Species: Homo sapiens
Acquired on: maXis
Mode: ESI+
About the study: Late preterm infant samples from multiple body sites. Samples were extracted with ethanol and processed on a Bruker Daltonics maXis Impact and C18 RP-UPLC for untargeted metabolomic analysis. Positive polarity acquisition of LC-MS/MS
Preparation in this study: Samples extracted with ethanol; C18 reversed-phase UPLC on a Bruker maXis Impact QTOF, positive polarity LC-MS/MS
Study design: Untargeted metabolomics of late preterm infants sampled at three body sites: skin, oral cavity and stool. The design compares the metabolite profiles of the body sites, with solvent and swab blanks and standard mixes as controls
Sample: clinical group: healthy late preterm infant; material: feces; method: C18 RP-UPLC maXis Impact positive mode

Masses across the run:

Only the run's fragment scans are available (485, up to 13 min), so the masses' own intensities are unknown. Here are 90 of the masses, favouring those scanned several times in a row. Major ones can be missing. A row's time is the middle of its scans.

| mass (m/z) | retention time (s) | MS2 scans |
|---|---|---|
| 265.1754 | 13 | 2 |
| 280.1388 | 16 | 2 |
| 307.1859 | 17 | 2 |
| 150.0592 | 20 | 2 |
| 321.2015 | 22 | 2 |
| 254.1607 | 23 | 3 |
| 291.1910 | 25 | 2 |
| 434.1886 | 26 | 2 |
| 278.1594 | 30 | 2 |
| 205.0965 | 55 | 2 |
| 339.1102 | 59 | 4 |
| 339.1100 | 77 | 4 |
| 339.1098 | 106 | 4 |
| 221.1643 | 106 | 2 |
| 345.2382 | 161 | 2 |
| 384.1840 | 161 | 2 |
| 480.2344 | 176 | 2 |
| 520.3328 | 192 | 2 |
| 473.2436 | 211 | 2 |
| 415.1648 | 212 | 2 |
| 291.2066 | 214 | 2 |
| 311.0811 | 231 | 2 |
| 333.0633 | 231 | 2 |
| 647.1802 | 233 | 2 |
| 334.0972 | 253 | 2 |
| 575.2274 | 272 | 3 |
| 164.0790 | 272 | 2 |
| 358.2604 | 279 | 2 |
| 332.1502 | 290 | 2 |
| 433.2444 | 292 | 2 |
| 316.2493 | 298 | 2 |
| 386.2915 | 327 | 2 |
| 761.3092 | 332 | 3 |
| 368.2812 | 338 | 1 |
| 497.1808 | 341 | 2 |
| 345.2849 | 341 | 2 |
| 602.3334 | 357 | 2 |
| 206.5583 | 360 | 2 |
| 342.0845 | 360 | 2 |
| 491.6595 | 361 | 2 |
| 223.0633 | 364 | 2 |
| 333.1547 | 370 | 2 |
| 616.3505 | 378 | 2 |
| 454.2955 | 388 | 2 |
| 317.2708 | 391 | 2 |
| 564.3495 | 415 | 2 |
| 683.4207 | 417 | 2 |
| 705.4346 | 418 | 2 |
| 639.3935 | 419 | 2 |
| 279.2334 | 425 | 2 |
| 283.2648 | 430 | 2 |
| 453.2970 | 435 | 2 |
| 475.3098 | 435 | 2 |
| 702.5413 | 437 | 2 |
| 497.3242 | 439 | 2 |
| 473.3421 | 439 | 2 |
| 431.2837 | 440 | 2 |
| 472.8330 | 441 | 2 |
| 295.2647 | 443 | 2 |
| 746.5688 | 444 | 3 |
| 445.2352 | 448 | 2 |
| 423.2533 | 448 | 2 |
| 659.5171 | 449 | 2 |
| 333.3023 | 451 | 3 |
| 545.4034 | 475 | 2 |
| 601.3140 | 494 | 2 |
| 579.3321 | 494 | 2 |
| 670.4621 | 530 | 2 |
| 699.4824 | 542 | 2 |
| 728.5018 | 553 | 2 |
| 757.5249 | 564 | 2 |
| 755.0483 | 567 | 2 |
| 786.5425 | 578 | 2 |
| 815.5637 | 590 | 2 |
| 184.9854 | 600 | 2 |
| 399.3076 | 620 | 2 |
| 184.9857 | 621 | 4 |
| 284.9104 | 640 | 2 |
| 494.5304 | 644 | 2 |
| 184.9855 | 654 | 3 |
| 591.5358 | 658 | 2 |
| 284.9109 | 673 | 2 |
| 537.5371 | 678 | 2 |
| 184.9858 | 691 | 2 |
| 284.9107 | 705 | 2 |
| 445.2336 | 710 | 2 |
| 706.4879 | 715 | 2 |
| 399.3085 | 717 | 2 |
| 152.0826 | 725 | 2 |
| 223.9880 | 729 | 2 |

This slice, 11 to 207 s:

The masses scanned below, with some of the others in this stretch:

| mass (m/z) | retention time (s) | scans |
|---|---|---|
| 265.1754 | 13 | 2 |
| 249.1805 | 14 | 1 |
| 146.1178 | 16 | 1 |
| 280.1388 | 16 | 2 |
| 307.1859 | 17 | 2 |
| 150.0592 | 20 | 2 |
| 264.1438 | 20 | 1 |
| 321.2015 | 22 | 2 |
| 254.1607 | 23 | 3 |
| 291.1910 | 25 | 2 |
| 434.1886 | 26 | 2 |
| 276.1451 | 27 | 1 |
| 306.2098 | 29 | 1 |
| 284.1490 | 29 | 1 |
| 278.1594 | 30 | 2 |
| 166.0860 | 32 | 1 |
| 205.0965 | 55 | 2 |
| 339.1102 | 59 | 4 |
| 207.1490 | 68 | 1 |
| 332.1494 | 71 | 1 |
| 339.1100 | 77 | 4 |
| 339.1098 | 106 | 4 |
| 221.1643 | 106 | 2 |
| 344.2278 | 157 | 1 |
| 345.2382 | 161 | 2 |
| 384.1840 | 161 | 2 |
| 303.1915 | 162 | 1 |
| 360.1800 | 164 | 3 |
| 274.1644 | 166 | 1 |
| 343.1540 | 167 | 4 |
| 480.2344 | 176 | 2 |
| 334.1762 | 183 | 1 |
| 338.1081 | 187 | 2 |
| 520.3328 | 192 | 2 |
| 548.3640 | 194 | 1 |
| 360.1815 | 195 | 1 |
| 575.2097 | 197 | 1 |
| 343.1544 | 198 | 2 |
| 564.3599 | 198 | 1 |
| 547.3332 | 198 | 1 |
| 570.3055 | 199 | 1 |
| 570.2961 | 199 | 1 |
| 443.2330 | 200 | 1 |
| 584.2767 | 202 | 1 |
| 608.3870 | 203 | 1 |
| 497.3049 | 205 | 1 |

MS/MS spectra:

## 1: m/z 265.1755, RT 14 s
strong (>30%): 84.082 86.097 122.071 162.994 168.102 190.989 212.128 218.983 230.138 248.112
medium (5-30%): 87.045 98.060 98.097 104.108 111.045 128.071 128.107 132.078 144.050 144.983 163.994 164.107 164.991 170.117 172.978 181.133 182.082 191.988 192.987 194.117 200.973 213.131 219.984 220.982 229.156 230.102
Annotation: C11H25N2O5+; most likely C11H24N2O5 as [M+H]+. No structure assigned.
Peak formulas, by exact mass:
84.082 C5H10N+
86.097 C5H12N+
87.045 C4H7O2+
98.060 C5H8NO+
98.097 C6H12N+
104.108 C5H14NO+
111.045 C6H7O2+
128.071 C6H10NO2+
128.107 C7H14NO+
164.107 C10H14NO+
168.102 C9H14NO2+
170.117 C9H16NO2+
181.133 C10H17N2O+
194.117 C11H16NO2+
212.128 C11H18NO3+ (loss of 2 H2O + NH3)
229.156 C11H21N2O3+ (loss of 2 H2O)
230.138 C11H20NO4+ (loss of H2O + NH3)
Candidates for C11H24N2O5 [M+H]+, with the chance of each:
0.08 NCCCCCNCC(=O)C(O)C(O)C(O)CO (in silico)
0.05 NCCCCCNC(C=O)C(O)C(O)C(O)CO (in silico)
0.87 not listed

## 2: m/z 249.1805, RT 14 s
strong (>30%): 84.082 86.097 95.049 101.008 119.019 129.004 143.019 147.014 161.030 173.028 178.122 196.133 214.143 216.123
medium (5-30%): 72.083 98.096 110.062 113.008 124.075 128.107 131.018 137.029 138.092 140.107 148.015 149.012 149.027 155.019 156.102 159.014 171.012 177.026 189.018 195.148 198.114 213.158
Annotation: Losses from the precursor: H2O + NH3 to 214.143, 3 H2O to 195.148. Fragments with one fitting formula: 98.096 C6H12N+, 86.097 C5H12N+, 84.082 C5H10N+, 72.083 C4H10N+. Commonly read as 86.097 (leucine or isoleucine immonium), 84.082 (lysine or pipecolate immonium), though other structures fit.

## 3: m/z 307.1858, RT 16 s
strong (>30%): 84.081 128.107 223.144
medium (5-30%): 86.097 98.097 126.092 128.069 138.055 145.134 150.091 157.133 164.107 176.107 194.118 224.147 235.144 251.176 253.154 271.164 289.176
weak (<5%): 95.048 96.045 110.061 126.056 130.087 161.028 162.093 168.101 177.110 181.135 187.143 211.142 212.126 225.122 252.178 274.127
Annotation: C13H27N2O6+; most likely C13H26N2O6 as [M+H]+. No structure assigned.
Peak formulas, by exact mass:
84.081 C5H10N+
86.097 C5H12N+
98.097 C6H12N+
126.092 C7H12NO+
128.107 C7H14NO+
138.055 C7H8NO2+
145.134 C7H17N2O+
150.091 C9H12NO+
157.133 C8H17N2O+
164.107 C10H14NO+
176.107 C11H14NO+
194.118 C11H16NO2+
211.142 C11H19N2O2+
212.126 C11H18NO3+
223.144 C12H19N2O2+
235.144 C13H19N2O2+
253.154 C13H21N2O3+ (loss of 3 H2O)
271.164 C13H23N2O4+ (loss of 2 H2O)
289.176 C13H25N2O5+ (loss of H2O)
Candidates for C13H26N2O6 [M+H]+, with the chance of each:
0.18 CC(=O)NCCCCCNCC(=O)C(O)C(O)C(O)CO (in silico)
0.03 CC(=O)NCCCCCNCC1(O)OC(CO)C(O)C1O (in silico)
0.79 not listed

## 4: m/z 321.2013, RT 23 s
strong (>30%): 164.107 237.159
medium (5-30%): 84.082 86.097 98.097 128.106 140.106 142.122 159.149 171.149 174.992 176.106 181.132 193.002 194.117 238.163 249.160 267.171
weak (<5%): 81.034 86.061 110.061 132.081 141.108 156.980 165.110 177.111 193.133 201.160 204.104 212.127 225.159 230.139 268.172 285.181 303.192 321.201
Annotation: C14H29N2O6+; most likely C14H28N2O6 as [M+H]+. No structure assigned.
Peak formulas, by exact mass:
84.082 C5H10N+
86.097 C5H12N+
98.097 C6H12N+
128.106 C7H14NO+
140.106 C8H14NO+
142.122 C8H16NO+
159.149 C8H19N2O+
164.107 C10H14NO+
171.149 C9H19N2O+
176.106 C11H14NO+
193.133 C11H17N2O+
194.117 C11H16NO2+
237.159 C13H21N2O2+
249.160 C14H21N2O2+
267.171 C14H23N2O3+ (loss of 3 H2O)
285.181 C14H25N2O4+ (loss of 2 H2O)
303.192 C14H27N2O5+ (loss of H2O)
321.201 C14H29N2O6+ precursor
Candidates for C14H28N2O6 [M+H]+, with the chance of each:
0.20 CCC(=O)NCCCCCNCC(=O)C(O)C(O)C(O)CO (in silico)
0.80 not listed

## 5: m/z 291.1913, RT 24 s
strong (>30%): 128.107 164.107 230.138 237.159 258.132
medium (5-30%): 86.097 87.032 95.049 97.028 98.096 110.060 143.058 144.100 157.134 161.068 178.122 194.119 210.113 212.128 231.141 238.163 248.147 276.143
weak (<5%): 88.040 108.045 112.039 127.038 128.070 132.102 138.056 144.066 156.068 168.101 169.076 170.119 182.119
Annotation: Candidate ion formulas, none certain: C13H27N2O5+, score 0.24. Losses from the precursor: 3 H2O to 237.159. Fragments with one fitting formula: 98.096 C6H12N+, 86.097 C5H12N+. Commonly read as 86.097 (leucine or isoleucine immonium), though other structures fit.

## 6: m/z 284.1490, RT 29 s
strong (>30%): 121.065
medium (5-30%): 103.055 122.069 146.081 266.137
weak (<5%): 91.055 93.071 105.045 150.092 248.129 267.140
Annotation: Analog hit: 3-hydroxypentanoyl tyramine | CCC(O)CC(=O)NCCc1ccc(O)cc1 | [M+H]+ | delta +46.0055 | +CH2O2. So [M+H]+ of C14H21NO5. The scaffold is a hypothesis.
Peak formulas, by exact mass:
91.055 C7H7+
93.071 C7H9+
103.055 C8H7+
121.065 C8H9O+
146.081 C6H12NO3+
266.137 C14H20NO4+ (loss of H2O)

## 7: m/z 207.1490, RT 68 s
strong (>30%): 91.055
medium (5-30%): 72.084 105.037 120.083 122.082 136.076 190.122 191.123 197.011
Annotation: Candidate ion formulas, none certain: C12H19N2O+, score 0.92. If right, neutral C12H18N2O, [M+H]+. If C12H19N2O+: fragments: 190.122 C12H16NO+, 136.076 C8H10NO+, 91.055 C7H7+. Losses from the precursor: NH3 to 190.122.

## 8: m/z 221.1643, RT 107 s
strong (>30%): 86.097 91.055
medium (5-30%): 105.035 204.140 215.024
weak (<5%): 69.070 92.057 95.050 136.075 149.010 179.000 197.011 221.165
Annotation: C13H21N2O+; most likely C13H20N2O as [M+H]+. No structure assigned. Likely class: Benzene and substituted derivatives.
Peak formulas, by exact mass:
86.097 C5H12N+
91.055 C7H7+
105.035 C7H5O+
204.140 C13H18NO+ (loss of NH3)
221.165 C13H21N2O+ precursor
Candidates for C13H20N2O [M+H]+, with the chance of each:
0.22 N-(5-aminopentyl)-2-phenylacetamide, NCCCCCNC(=O)Cc1ccccc1 (in silico)
0.78 not listed

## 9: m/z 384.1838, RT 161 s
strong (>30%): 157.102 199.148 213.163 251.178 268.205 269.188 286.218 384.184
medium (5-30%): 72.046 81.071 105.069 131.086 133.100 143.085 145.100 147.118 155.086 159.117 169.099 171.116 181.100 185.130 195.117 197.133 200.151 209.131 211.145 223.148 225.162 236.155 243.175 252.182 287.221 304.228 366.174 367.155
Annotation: C19H30NO5S+; most likely C19H29NO5S as [M+H]+. No structure assigned.
Peak formulas, by exact mass:
72.046 C3H6NO+
81.071 C6H9+
105.069 C8H9+
131.086 C10H11+
143.085 C11H11+
145.100 C11H13+
147.118 C11H15+
155.086 C12H11+
157.102 C12H13+
159.117 C12H15+
171.116 C13H15+
181.100 C14H13+
195.117 C15H15+
197.133 C15H17+
199.148 C15H19+
209.131 C16H17+
213.163 C16H21+
223.148 C17H19+
225.162 C17H21+
243.175 C17H23O+
286.218 C19H28NO+ (loss of H2O4S)
304.228 C19H30NO2+ (loss of SO3)
366.174 C19H28NO4S+ (loss of H2O)
367.155 C19H27O5S+ (loss of NH3)
384.184 C19H30NO5S+ precursor

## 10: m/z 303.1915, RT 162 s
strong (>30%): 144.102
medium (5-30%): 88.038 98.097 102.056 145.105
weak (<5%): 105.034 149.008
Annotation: C14H27N2O5+; most likely C14H26N2O5 as [M+H]+. No structure assigned. Likely class: Carboxylic acids and derivatives.
Peak formulas, by exact mass:
88.038 C3H6NO2+
98.097 C6H12N+
102.056 C4H8NO2+
144.102 C7H14NO2+

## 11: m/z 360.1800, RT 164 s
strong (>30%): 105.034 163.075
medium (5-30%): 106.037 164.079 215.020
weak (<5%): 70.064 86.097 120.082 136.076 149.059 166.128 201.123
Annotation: [M+NH4]+ of C20H22O5; best candidate, uncertain: Di(propylene glycol) dibenzoate, CC(COCC(C)OC(=O)c1ccccc1)OC(=O)c1ccccc1.
Peak formulas, by exact mass:
105.034 C7H5O+
149.059 C9H9O2+
163.075 C10H11O2+
Candidates for C20H22O5 [M+NH4]+, with the chance of each:
0.62 Di(propylene glycol) dibenzoate, CC(COCC(C)OC(=O)c1ccccc1)OC(=O)c1ccccc1
0.14 2-(2-benzoyloxypropoxy)propyl benzoate, CC(COC(=O)c1ccccc1)OCC(C)OC(=O)c1ccccc1
0.06 2-(1-benzoyloxypropan-2-yloxy)propyl benzoate, CC(COC(=O)c1ccccc1)OC(C)COC(=O)c1ccccc1
0.04 3-(3-benzoyloxypropoxy)propyl benzoate, O=C(OCCCOCCCOC(=O)c1ccccc1)c1ccccc1
0.14 not listed

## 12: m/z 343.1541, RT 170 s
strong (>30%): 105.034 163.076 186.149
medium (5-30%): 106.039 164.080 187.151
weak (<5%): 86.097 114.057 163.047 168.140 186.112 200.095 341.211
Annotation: [M+H]+ of C20H22O5; a weak lead is Di(propylene glycol) dibenzoate, CC(COCC(C)OC(=O)c1ccccc1)OC(=O)c1ccccc1 or something close to it.
Peak formulas, by exact mass:
105.034 C7H5O+
163.076 C10H11O2+
Candidates for C20H22O5 [M+H]+, with the chance of each:
0.31 Di(propylene glycol) dibenzoate, CC(COCC(C)OC(=O)c1ccccc1)OC(=O)c1ccccc1
0.18 2-(2-benzoyloxypropoxy)propyl benzoate, CC(COC(=O)c1ccccc1)OCC(C)OC(=O)c1ccccc1
0.10 3-(3-benzoyloxypropoxy)propyl benzoate, O=C(OCCCOCCCOC(=O)c1ccccc1)c1ccccc1
0.03 3-(2-benzoyloxypropoxy)propyl benzoate, CC(COCCCOC(=O)c1ccccc1)OC(=O)c1ccccc1
0.38 not listed

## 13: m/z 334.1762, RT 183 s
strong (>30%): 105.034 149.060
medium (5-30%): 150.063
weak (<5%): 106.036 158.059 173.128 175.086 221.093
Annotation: Ion formula probably C15H25N3NaO4+. Another ion of the same compound would help confirm this.
Peak formulas, by exact mass:
105.034 C7H5O+

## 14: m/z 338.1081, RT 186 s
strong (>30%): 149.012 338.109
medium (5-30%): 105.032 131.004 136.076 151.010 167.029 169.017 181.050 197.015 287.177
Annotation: Ion formula probably C18H18NaO5+. The selected precursor is its M+1 isotope peak.

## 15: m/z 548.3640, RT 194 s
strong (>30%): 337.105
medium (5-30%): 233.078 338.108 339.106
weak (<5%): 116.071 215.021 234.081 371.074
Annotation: Ion formula probably C24H54NO12+. A better scan would help confirm this. Some main peaks are unassigned, so the spectrum may be mixed.

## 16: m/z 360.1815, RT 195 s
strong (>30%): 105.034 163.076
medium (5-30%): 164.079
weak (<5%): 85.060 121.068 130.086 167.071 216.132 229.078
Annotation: [M+NH4]+ of C20H22O5; best candidate, uncertain: Di(propylene glycol) dibenzoate, CC(COCC(C)OC(=O)c1ccccc1)OC(=O)c1ccccc1. Likely class: Benzene and substituted derivatives.
Peak formulas, by exact mass:
105.034 C7H5O+
163.076 C10H11O2+
Candidates for C20H22O5 [M+NH4]+, with the chance of each:
0.62 Di(propylene glycol) dibenzoate, CC(COCC(C)OC(=O)c1ccccc1)OC(=O)c1ccccc1
0.14 2-(2-benzoyloxypropoxy)propyl benzoate, CC(COC(=O)c1ccccc1)OCC(C)OC(=O)c1ccccc1
0.06 2-(1-benzoyloxypropan-2-yloxy)propyl benzoate, CC(COC(=O)c1ccccc1)OC(C)COC(=O)c1ccccc1
0.04 3-(3-benzoyloxypropoxy)propyl benzoate, O=C(OCCCOCCCOC(=O)c1ccccc1)c1ccccc1
0.14 not listed

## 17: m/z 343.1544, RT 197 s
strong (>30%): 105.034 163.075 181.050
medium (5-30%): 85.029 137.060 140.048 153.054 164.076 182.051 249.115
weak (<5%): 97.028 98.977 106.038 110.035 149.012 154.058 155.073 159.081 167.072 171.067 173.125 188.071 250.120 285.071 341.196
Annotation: Ion formula probably C20H23O5+.
Peak formulas, by exact mass:
85.029 C4H5O2+
105.034 C7H5O+
137.060 C8H9O2+
153.054 C8H9O3+
159.081 C11H11O+
163.075 C10H11O2+
167.072 C9H11O3+
171.067 C8H11O4+
181.050 C9H9O4+
249.115 C14H17O4+ (loss of C6H6O)
Candidates for C20H22O5 [M+H]+, with the chance of each:
0.13 Di(propylene glycol) dibenzoate, CC(COCC(C)OC(=O)c1ccccc1)OC(=O)c1ccccc1
0.07 2-(2-benzoyloxypropoxy)propyl benzoate, CC(COC(=O)c1ccccc1)OCC(C)OC(=O)c1ccccc1
0.80 not listed

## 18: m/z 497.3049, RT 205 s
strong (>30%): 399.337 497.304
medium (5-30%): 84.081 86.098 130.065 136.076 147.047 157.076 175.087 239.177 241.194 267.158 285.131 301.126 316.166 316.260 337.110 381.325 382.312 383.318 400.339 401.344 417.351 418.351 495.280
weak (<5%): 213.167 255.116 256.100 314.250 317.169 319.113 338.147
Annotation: Losses from the precursor: SO3 to 417.351. Fragments with one fitting formula: 86.098 C5H12N+, 84.081 C5H10N+.

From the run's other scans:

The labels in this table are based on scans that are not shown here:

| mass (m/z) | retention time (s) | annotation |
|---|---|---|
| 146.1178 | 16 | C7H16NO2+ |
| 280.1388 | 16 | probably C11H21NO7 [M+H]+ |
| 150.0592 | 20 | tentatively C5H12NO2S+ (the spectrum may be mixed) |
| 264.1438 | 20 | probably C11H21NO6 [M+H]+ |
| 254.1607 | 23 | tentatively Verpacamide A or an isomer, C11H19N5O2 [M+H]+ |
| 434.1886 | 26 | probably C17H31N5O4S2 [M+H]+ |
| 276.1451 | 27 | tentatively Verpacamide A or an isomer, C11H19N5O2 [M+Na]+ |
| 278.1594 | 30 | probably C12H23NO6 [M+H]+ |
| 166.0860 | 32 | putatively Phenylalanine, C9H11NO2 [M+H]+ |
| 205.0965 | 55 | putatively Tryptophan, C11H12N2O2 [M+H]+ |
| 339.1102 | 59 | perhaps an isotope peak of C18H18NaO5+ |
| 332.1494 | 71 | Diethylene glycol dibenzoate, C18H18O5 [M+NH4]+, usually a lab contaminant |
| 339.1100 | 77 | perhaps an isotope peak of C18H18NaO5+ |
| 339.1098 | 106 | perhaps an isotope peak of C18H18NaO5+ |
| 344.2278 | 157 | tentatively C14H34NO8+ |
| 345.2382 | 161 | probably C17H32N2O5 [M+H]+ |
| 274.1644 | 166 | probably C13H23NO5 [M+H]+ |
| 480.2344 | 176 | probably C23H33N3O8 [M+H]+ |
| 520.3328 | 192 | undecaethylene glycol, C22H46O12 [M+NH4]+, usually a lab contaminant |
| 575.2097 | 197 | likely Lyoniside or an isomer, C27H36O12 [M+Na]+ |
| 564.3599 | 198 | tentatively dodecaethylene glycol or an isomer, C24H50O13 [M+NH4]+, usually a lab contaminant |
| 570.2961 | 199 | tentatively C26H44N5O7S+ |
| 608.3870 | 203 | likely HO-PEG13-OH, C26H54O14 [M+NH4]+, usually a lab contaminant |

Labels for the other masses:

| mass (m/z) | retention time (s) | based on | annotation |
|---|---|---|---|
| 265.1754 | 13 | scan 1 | probably C11H24N2O5 [M+H]+ |
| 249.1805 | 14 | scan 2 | unknown |
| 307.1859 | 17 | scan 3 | probably C13H26N2O6 [M+H]+ |
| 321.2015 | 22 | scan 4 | probably C14H28N2O6 [M+H]+ |
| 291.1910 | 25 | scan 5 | unknown |
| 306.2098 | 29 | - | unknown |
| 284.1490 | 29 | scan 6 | probably C14H21NO5 [M+H]+ |
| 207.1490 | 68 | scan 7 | unknown |
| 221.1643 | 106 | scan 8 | probably C13H20N2O [M+H]+ |
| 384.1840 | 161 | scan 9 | probably C19H29NO5S [M+H]+ |
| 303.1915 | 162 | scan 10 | probably C14H26N2O5 [M+H]+ |
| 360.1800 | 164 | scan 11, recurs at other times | tentatively Di(propylene glycol) dibenzoate, C20H22O5 [M+NH4]+, usually a lab contaminant (perhaps background, or a peak's tail) |
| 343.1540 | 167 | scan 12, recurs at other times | tentatively Di(propylene glycol) dibenzoate or an isomer, C20H22O5 [M+H]+, usually a lab contaminant (perhaps background, or a peak's tail) |
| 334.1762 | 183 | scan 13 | tentatively C15H25N3NaO4+ |
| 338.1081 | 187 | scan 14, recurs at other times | perhaps an isotope peak of C18H18NaO5+ (perhaps background, or a peak's tail) |
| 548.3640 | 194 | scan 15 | tentatively C24H54NO12+ (the spectrum may be mixed) |
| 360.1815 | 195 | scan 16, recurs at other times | tentatively Di(propylene glycol) dibenzoate, C20H22O5 [M+NH4]+, usually a lab contaminant (perhaps background, or a peak's tail) |
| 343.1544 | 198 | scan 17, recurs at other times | tentatively C20H23O5+ (perhaps background, or a peak's tail) |
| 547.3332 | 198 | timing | probably [M+H]+ of the molecule that gives 564.3599 (tentatively dodecaethylene glycol or an isomer), usually a lab contaminant |
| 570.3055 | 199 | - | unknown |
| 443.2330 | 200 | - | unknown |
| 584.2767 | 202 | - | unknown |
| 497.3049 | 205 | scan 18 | unknown |

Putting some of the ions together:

- At 198 s, 2 masses probably come from one molecule, tentatively dodecaethylene glycol or an isomer (C24H50O13), usually a lab contaminant: 564.3599 [M+NH4]+ and 547.3332 [M+H]+.